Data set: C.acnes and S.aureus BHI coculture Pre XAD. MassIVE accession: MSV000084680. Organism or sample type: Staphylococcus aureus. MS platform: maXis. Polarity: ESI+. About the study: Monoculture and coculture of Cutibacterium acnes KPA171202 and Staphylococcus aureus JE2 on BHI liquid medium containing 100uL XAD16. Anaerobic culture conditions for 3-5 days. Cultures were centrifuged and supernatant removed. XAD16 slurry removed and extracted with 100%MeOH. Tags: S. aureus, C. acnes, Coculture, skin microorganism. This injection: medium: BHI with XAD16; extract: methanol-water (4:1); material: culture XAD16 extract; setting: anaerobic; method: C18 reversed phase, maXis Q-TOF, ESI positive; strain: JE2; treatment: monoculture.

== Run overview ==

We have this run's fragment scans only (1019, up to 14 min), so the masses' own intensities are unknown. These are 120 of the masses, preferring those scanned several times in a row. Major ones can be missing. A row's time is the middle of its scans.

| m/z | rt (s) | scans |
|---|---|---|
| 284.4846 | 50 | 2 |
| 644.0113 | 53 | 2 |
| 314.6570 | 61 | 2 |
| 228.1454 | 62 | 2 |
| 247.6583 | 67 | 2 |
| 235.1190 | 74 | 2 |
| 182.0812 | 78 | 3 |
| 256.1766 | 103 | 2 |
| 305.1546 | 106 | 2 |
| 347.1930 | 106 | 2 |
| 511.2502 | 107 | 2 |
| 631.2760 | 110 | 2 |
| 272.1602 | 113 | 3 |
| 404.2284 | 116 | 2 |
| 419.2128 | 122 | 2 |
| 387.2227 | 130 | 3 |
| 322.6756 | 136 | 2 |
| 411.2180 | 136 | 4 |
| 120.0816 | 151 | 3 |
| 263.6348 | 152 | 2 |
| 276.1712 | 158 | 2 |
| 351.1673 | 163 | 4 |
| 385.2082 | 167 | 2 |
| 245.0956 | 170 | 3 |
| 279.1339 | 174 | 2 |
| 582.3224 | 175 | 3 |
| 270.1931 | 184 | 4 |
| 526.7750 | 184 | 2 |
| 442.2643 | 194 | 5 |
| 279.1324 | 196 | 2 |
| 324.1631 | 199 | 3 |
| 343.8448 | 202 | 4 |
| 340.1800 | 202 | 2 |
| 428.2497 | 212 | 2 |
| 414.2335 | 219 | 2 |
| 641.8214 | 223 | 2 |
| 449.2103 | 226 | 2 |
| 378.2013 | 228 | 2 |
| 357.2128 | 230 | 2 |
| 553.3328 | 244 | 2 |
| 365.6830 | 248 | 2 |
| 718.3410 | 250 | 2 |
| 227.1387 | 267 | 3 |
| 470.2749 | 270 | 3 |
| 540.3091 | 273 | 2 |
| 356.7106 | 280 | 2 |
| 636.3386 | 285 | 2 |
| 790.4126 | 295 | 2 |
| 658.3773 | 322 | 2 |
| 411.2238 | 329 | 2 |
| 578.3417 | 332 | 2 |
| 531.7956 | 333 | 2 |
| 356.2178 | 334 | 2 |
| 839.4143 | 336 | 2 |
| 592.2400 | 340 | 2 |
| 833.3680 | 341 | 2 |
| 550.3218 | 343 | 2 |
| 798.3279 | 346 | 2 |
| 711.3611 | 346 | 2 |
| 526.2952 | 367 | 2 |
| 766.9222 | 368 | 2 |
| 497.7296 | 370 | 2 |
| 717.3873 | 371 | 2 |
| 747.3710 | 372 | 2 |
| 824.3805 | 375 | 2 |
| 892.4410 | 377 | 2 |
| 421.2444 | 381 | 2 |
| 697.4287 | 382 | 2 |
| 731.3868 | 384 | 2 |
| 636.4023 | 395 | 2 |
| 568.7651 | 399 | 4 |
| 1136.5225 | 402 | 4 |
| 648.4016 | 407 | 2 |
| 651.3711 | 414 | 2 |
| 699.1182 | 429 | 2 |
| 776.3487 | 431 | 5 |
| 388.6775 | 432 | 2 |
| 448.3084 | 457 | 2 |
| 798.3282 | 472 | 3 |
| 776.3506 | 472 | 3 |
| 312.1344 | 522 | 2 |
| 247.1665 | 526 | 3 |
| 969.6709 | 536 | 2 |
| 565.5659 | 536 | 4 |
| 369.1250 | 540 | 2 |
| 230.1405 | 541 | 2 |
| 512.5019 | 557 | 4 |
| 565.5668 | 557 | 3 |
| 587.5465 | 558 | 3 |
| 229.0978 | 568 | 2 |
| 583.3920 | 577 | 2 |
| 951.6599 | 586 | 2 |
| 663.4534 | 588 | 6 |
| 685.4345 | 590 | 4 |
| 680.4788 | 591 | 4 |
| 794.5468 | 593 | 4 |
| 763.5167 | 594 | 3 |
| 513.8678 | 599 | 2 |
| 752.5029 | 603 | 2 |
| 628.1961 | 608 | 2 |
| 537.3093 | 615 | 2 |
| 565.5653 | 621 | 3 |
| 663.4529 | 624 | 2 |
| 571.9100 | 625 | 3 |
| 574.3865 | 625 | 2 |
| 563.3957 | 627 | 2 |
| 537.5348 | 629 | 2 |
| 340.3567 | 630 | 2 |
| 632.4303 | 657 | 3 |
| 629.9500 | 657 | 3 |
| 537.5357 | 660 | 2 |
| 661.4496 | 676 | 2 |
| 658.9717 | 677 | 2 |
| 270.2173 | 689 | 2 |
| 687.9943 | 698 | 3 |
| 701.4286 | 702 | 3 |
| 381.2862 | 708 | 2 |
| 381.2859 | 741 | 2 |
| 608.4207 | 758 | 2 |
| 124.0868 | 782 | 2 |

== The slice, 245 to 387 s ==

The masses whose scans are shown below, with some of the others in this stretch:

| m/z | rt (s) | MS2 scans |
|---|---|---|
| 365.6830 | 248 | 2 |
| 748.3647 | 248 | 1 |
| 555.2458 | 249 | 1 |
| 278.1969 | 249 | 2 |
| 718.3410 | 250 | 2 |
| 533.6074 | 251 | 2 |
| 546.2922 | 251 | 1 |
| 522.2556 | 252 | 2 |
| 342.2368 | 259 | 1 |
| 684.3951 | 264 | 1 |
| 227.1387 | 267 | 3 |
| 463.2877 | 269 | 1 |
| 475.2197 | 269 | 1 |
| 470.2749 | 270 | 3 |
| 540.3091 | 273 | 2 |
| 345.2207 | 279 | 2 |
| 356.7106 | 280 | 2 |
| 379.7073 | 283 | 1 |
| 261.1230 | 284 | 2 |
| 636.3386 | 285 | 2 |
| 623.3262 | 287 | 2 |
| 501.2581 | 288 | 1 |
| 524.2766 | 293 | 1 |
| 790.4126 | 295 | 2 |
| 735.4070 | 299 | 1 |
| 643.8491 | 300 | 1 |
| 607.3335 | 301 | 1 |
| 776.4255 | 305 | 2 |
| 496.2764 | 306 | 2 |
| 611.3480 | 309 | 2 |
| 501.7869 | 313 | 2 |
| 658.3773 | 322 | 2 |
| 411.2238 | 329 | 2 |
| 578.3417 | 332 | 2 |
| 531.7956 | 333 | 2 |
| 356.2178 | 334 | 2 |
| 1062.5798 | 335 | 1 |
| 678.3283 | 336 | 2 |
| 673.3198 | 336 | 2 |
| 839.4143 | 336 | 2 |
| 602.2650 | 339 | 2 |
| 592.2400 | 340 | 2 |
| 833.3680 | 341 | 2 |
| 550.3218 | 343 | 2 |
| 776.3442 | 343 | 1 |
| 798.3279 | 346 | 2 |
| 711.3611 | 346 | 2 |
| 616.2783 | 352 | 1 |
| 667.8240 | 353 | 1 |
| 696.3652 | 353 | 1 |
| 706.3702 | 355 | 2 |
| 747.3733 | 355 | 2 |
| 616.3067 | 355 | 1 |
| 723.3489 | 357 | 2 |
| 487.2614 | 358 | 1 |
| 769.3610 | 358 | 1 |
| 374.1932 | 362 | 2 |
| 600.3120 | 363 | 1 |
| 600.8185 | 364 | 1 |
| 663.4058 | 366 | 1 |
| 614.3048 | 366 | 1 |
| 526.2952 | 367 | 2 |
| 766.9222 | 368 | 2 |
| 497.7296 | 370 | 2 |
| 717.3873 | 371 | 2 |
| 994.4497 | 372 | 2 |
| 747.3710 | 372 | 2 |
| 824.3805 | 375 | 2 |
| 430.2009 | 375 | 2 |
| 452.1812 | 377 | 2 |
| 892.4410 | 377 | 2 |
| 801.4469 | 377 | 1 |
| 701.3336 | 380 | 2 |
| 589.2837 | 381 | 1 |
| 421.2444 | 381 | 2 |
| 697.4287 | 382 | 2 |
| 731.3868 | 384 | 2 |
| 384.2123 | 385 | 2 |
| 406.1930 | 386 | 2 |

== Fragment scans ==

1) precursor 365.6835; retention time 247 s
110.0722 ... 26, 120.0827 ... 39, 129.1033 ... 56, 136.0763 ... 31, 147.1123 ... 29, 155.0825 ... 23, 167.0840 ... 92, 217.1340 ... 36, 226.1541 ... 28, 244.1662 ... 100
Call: Fragments with one fitting formula: 147.1123 C6H15N2O2+, 136.0763 C8H10NO+.

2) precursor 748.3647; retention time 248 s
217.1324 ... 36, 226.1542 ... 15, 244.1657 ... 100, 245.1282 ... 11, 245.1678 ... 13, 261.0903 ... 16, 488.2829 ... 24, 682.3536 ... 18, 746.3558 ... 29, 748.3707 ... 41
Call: [M+H]+ of C35H53N7O9S; probably CSCCC(NC(=O)C(N)CCC(=O)O)C(=O)N1CCCC1C(=O)NC(Cc1ccccc1)C(=O)N1CCCC1C(=O)NC(CCCCN)C(=O)O or a near isomer. Class: Polypeptides.
Fragment ions:
  748.3707: C35H54N7O9S+ (precursor)
  682.3536: C34H48N7O8+
  245.1282: C14H17N2O2+
  244.1657: C11H22N3O3+
  226.1542: C11H20N3O2+

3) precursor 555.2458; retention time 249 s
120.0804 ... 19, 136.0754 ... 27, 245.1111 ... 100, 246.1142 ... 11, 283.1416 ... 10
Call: Composition C28H35N4O8+; not identified further.

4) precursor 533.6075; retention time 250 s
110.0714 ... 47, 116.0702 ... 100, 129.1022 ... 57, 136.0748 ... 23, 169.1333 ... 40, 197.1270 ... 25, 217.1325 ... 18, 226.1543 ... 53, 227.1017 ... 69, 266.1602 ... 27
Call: Fragments with one fitting formula: 129.1022 C6H13N2O+, 116.0702 C5H10NO2+.

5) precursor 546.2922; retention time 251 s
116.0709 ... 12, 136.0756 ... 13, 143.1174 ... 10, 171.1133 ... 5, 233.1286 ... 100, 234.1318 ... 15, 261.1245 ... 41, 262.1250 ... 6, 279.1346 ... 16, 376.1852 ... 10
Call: Tentatively CC(N)C(=O)NC(C(=O)N1CCCC1C(=O)NC(Cc1ccc(O)cc1)C(=O)N1CCCC1C(=O)O)C(C)C or a related isomer (C27H39N5O7, [M+H]+).
Fragment ions:
  376.1852: C19H26N3O5+
  279.1346: C14H19N2O4+
  261.1245: C14H17N2O3+
  233.1286: C13H17N2O2+
  171.1133: C8H15N2O2+
  143.1174: C7H15N2O+
  136.0756: C8H10NO+
  116.0709: C5H10NO2+

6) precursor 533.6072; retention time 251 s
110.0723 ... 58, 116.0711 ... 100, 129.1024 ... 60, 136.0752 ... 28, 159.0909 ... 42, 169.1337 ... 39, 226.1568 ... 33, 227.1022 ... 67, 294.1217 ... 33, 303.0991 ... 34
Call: Fragments with one fitting formula: 169.1337 C9H17N2O+, 159.0909 C10H11N2+, 129.1024 C6H13N2O+, 116.0711 C5H10NO2+.

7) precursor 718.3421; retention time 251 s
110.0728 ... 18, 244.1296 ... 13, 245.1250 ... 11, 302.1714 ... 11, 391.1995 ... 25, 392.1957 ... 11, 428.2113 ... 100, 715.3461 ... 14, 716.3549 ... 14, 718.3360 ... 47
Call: No annotation.

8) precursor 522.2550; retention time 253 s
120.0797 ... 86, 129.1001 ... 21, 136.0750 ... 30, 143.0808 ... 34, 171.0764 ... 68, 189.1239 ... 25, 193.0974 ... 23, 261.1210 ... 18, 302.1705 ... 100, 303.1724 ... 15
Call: Likely formula C24H35N5O8 ([M+H]+, ion C24H36N5O8+).
Fragment ions:
  302.1705: C13H24N3O5+
  193.0974: C10H13N2O2+
  189.1239: C8H17N2O3+
  171.0764: C7H11N2O3+
  143.0808: C6H11N2O2+
  136.0750: C8H10NO+

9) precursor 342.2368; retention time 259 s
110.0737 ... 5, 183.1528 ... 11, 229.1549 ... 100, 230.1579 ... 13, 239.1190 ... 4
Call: Tentatively diprotin A, CCC(C)C(N)C(=O)N1CCCC1C(=O)NC(C(=O)O)C(C)CC or a related isomer (C17H31N3O4, [M+H]+). This scan alone may not settle the call.
Fragment ions:
  229.1549: C11H21N2O3+

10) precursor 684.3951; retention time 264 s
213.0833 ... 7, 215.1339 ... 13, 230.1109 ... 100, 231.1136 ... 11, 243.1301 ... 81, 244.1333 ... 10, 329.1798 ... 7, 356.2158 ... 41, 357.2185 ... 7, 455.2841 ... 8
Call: Likely formula C31H53N7O10 ([M+H]+, ion C31H54N7O10+).

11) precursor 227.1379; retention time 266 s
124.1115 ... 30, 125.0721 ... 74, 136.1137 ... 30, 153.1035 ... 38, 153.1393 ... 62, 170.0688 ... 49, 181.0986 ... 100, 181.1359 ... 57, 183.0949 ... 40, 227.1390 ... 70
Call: Tentative composition C11H19N2O3+. This scan alone may not settle the call.

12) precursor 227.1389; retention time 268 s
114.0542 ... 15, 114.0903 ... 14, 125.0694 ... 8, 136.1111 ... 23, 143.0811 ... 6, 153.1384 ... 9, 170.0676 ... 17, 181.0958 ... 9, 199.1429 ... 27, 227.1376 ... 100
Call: Composition C11H19N2O3+; not identified further. This scan alone may not settle the call.

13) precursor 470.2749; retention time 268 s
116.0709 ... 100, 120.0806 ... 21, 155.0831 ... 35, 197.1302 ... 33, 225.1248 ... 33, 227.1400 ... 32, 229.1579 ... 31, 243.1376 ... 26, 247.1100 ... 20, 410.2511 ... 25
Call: Fragments with one fitting formula: 120.0806 C8H10N+, 116.0709 C5H10NO2+.

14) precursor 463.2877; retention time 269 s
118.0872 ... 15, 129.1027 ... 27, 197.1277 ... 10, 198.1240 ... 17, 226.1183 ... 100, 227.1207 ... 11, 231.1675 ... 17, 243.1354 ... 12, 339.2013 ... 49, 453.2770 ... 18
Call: Fragments with one fitting formula: 129.1027 C6H13N2O+.

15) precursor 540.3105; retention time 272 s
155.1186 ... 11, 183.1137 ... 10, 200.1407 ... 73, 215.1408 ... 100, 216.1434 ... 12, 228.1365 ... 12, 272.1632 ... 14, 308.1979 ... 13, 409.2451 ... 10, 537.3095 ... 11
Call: Fragments with one fitting formula: 155.1186 C8H15N2O+.

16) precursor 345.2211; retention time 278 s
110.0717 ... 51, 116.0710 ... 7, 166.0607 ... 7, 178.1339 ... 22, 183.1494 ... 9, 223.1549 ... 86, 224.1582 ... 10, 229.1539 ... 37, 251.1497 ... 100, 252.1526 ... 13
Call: Likely magnesium adduct ion: MgC13H34N2O5Na+.

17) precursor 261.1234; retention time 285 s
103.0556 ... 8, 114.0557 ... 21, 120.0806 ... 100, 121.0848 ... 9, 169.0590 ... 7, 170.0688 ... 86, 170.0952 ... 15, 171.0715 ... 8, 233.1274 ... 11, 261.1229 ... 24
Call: Tentative composition C14H17N2O3+. This spectrum alone may not be enough to confirm it.
Fragment ions:
  261.1229: C14H17N2O3+ (precursor)
  233.1274: C13H17N2O2+ loss of CO
  170.0688: C7H10N2O3+•
  120.0806: C8H10N+
  114.0557: C5H8NO2+

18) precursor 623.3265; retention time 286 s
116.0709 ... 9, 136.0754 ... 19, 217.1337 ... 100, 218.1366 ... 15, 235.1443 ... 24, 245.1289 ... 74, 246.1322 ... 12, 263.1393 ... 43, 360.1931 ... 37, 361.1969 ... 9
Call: Fragments with one fitting formula: 116.0709 C5H10NO2+.

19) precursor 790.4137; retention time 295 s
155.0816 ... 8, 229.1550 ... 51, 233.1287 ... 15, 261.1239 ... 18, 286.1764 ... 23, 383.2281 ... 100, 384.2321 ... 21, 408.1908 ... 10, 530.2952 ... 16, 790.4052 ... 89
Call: Fragments with one fitting formula: 155.0816 C7H11N2O2+.

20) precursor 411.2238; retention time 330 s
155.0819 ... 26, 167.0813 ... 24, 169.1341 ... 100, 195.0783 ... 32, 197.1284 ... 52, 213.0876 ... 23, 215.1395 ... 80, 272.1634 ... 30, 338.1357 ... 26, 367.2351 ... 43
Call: Mass differences fit CO2 to 367.2351. Fragments with one fitting formula: 169.1341 C9H17N2O+. Tentative formulas, best first: C19H31N4O6+, score 0.12.

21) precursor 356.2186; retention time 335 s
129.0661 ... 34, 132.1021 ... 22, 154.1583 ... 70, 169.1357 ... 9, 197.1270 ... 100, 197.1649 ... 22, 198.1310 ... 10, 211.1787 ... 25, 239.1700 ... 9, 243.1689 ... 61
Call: Fragments with one fitting formula: 154.1583 C10H20N+, 132.1021 C6H14NO2+, 129.0661 C5H9N2O2+.

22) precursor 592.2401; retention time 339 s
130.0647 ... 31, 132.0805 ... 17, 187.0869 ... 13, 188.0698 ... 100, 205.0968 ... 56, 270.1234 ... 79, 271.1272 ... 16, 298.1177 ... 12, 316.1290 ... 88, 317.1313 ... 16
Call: Tentative composition C30H34N5O8+.
Fragment ions:
  316.1290: C16H18N3O4+
  298.1177: C16H16N3O3+
  270.1234: C15H16N3O2+
  205.0968: C11H13N2O2+
  188.0698: C11H10NO2+
  187.0869: C11H11N2O+
  132.0805: C9H10N+
  130.0647: C9H8N+
Structure candidates, most likely first:
  O=C(O)CCC(NC(=O)C(Cc1c[nH]c2ccccc12)NC(=O)C1CCC(=O)N1)C(=O)NC(Cc1ccccc1)C(=O)O as [M+H]+ (in silico), p=0.06
  NC(CCC(=O)O)C(=O)NC(Cc1c[nH]c2ccccc12)C(=O)NC(CCC(=O)O)C(=O)NC(Cc1ccccc1)C(=O)O as [M+H-H2O]+ (in silico), p=0.04
  something else, p=0.90

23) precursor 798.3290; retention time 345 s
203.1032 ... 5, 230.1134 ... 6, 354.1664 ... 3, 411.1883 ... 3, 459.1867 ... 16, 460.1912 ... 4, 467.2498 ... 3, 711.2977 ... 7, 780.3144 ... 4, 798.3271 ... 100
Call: Tentative composition C35H49N7NaO13+.
Fragment ions:
  798.3271: C35H49N7NaO13+ (precursor)
  780.3144: C35H47N7NaO12+ loss of H2O

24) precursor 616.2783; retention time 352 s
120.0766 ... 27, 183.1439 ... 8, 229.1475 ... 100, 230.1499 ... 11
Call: Tentative formulas, best first: C33H41F3N3O3S+, score 0.18.

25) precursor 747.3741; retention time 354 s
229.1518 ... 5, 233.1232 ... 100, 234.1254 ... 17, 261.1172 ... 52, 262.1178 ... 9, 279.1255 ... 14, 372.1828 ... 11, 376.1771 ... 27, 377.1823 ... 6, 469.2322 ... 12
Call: Composition C39H51N6O9+; not identified further. This scan alone may not settle the call.

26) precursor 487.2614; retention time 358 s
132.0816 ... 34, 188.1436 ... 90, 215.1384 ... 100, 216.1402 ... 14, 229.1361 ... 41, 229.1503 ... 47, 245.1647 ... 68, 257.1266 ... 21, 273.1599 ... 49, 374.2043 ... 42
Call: Fragments with one fitting formula: 132.0816 C9H10N+.

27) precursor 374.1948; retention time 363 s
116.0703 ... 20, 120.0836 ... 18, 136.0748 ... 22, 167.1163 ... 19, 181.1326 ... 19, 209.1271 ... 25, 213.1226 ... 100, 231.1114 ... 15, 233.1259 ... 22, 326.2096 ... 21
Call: Fragments with one fitting formula: 116.0703 C5H10NO2+.

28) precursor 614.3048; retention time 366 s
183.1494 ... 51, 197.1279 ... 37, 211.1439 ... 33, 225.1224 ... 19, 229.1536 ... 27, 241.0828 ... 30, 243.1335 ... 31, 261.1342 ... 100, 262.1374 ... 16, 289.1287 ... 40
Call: Tentative formulas, best first: C30H45N3NaO9+, score 0.09.

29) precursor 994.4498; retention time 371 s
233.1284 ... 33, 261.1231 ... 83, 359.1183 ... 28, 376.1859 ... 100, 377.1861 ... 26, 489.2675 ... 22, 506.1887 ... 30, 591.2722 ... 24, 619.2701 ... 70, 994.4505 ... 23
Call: Tentative composition C47H64N9O15+.
Fragment ions:
  994.4505: C47H64N9O15+ (precursor)
  261.1231: C14H17N2O3+
  233.1284: C13H17N2O2+

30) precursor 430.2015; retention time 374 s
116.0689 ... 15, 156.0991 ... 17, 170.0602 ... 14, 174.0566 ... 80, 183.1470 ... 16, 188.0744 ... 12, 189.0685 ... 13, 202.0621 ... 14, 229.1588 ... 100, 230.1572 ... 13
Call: Tentative composition C19H32N3O6S+. Class: Carboxylic acids and derivatives. This scan alone may not settle the call.
Fragment ions:
  230.1572: C12H24NOS+
  229.1588: C16H21O+
  189.0685: C7H13N2O2S+
  188.0744: C8H14NO2S+

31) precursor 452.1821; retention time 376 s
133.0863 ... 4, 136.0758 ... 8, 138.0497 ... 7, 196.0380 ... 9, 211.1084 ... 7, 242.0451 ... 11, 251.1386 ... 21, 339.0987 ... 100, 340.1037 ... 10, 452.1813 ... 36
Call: Likely formula C19H31N3O6S ([M+Na]+, ion C19H31N3NaO6S+). This scan alone may not settle the call.
Fragment ions:
  452.1813: C19H31N3NaO6S+ (precursor)
  339.0987: C13H20N2NaO5S+
  251.1386: C13H19N2O3+
  196.0380: C4H10N3O4S+
  136.0758: C8H10NO+
  133.0863: C6H13O3+

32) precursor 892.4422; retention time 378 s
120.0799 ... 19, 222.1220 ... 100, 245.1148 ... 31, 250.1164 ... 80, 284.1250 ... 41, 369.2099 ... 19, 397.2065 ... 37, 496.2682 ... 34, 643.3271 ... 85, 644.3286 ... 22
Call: Fragments with one fitting formula: 120.0799 C8H10N+.

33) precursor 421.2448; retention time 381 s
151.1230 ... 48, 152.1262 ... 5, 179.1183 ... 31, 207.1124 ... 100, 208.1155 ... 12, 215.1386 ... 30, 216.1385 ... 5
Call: Likely formula C21H32N4O5 ([M+H]+, ion C21H33N4O5+).
Fragment ions:
  216.1385: C14H18NO+
  215.1386: C10H19N2O3+
  207.1124: C11H15N2O2+
  179.1183: C10H15N2O+
  151.1230: C9H15N2+

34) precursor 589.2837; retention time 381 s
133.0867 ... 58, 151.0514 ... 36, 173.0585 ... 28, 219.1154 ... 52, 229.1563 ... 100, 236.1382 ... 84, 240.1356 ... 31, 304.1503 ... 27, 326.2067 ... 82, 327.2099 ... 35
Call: Fragments with one fitting formula: 133.0867 C6H13O3+.

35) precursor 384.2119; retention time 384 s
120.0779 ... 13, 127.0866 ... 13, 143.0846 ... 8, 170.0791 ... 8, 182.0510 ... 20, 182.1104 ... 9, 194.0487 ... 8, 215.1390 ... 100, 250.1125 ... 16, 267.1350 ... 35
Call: Tentative composition C18H30N3O6+.
Fragment ions:
  267.1350: C13H19N2O4+
  215.1390: C10H19N2O3+
  143.0846: C11H11+
  127.0866: C6H11N2O+

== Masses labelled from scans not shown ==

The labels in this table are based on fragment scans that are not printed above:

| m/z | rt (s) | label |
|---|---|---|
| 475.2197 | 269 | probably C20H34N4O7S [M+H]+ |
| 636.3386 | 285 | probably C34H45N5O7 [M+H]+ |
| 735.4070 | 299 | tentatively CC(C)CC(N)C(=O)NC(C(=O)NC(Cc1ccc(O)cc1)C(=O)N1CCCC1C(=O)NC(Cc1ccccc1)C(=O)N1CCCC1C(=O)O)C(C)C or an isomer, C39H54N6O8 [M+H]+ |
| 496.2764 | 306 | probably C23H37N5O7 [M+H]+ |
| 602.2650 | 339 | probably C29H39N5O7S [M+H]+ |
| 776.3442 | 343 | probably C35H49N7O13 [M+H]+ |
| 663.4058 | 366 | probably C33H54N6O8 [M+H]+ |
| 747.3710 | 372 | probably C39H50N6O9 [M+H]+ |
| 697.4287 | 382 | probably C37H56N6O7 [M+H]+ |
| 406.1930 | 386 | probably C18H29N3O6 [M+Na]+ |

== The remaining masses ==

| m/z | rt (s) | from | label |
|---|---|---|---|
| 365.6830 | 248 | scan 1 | unknown |
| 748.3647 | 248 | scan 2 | likely CSCCC(NC(=O)C(N)CCC(=O)O)C(=O)N1CCCC1C(=O)NC(Cc1ccccc1)C(=O)N1CCCC1C(=O)NC(CCCCN)C(=O)O or an isomer, C35H53N7O9S [M+H]+ |
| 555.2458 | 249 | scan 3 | probably C28H35N4O8+ |
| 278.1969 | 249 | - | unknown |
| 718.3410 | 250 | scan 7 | unknown |
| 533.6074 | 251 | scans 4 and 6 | unknown |
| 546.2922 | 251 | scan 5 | tentatively CC(N)C(=O)NC(C(=O)N1CCCC1C(=O)NC(Cc1ccc(O)cc1)C(=O)N1CCCC1C(=O)O)C(C)C or an isomer, C27H39N5O7 [M+H]+ |
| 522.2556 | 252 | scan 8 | probably C24H35N5O8 [M+H]+ |
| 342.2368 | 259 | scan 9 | tentatively diprotin A or an isomer, C17H31N3O4 [M+H]+ |
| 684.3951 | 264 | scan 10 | probably C31H53N7O10 [M+H]+ |
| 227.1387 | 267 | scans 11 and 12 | tentatively C11H19N2O3+ |
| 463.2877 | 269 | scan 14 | unknown |
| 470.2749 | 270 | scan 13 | unknown |
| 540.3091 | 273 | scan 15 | unknown |
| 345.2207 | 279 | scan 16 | probably a magnesium adduct ion |
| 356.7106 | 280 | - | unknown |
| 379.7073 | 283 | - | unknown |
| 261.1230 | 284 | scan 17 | tentatively C14H17N2O3+ |
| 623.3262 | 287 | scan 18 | unknown |
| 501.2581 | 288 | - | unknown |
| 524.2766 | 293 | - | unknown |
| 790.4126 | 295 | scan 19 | unknown |
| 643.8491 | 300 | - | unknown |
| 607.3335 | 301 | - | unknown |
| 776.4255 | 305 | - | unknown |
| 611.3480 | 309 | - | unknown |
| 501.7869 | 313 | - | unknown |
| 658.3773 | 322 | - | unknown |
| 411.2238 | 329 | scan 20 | unknown |
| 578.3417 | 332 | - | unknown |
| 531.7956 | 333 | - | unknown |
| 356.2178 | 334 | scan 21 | unknown |
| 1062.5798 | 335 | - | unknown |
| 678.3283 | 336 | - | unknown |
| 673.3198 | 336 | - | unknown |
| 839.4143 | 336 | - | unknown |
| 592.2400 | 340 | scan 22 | tentatively C30H34N5O8+ |
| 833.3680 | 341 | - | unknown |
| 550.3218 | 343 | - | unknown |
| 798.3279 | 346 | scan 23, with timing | probably [M+Na]+ of the molecule that gives 776.3442 (C35H49N7O13) |
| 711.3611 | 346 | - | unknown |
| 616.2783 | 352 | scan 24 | unknown |
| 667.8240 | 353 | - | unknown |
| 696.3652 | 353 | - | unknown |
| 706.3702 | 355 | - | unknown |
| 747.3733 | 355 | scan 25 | probably C39H51N6O9+ |
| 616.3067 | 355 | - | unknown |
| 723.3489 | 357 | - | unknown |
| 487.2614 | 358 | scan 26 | unknown |
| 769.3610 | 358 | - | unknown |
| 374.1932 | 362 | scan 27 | unknown |
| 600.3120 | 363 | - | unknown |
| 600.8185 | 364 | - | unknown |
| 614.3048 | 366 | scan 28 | unknown |
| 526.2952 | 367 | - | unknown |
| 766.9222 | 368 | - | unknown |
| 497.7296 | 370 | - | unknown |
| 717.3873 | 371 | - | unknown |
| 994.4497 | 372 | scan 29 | tentatively C47H64N9O15+ |
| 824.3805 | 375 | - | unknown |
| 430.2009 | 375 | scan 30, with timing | probably [M+H]+ of the molecule that gives 452.1812 (C19H31N3O6S) |
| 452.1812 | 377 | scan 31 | probably C19H31N3O6S [M+Na]+ |
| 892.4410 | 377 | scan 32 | unknown |
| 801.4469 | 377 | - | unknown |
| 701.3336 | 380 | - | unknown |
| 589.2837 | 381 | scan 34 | unknown |
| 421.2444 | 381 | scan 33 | probably C21H32N4O5 [M+H]+ |
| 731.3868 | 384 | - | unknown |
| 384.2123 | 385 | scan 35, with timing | probably [M+H]+ of the molecule that gives 406.1930 (C18H29N3O6) |

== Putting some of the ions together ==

- At 343 s, 2 masses probably come from one molecule, C35H49N7O13: 776.3442 [M+H]+ and 798.3279 [M+Na]+.
- At 377 s, 2 masses probably come from one molecule, C19H31N3O6S: 452.1812 [M+Na]+ and 430.2009 [M+H]+.
- At 386 s, 2 masses probably come from one molecule, C18H29N3O6: 406.1930 [M+Na]+ and 384.2123 [M+H]+.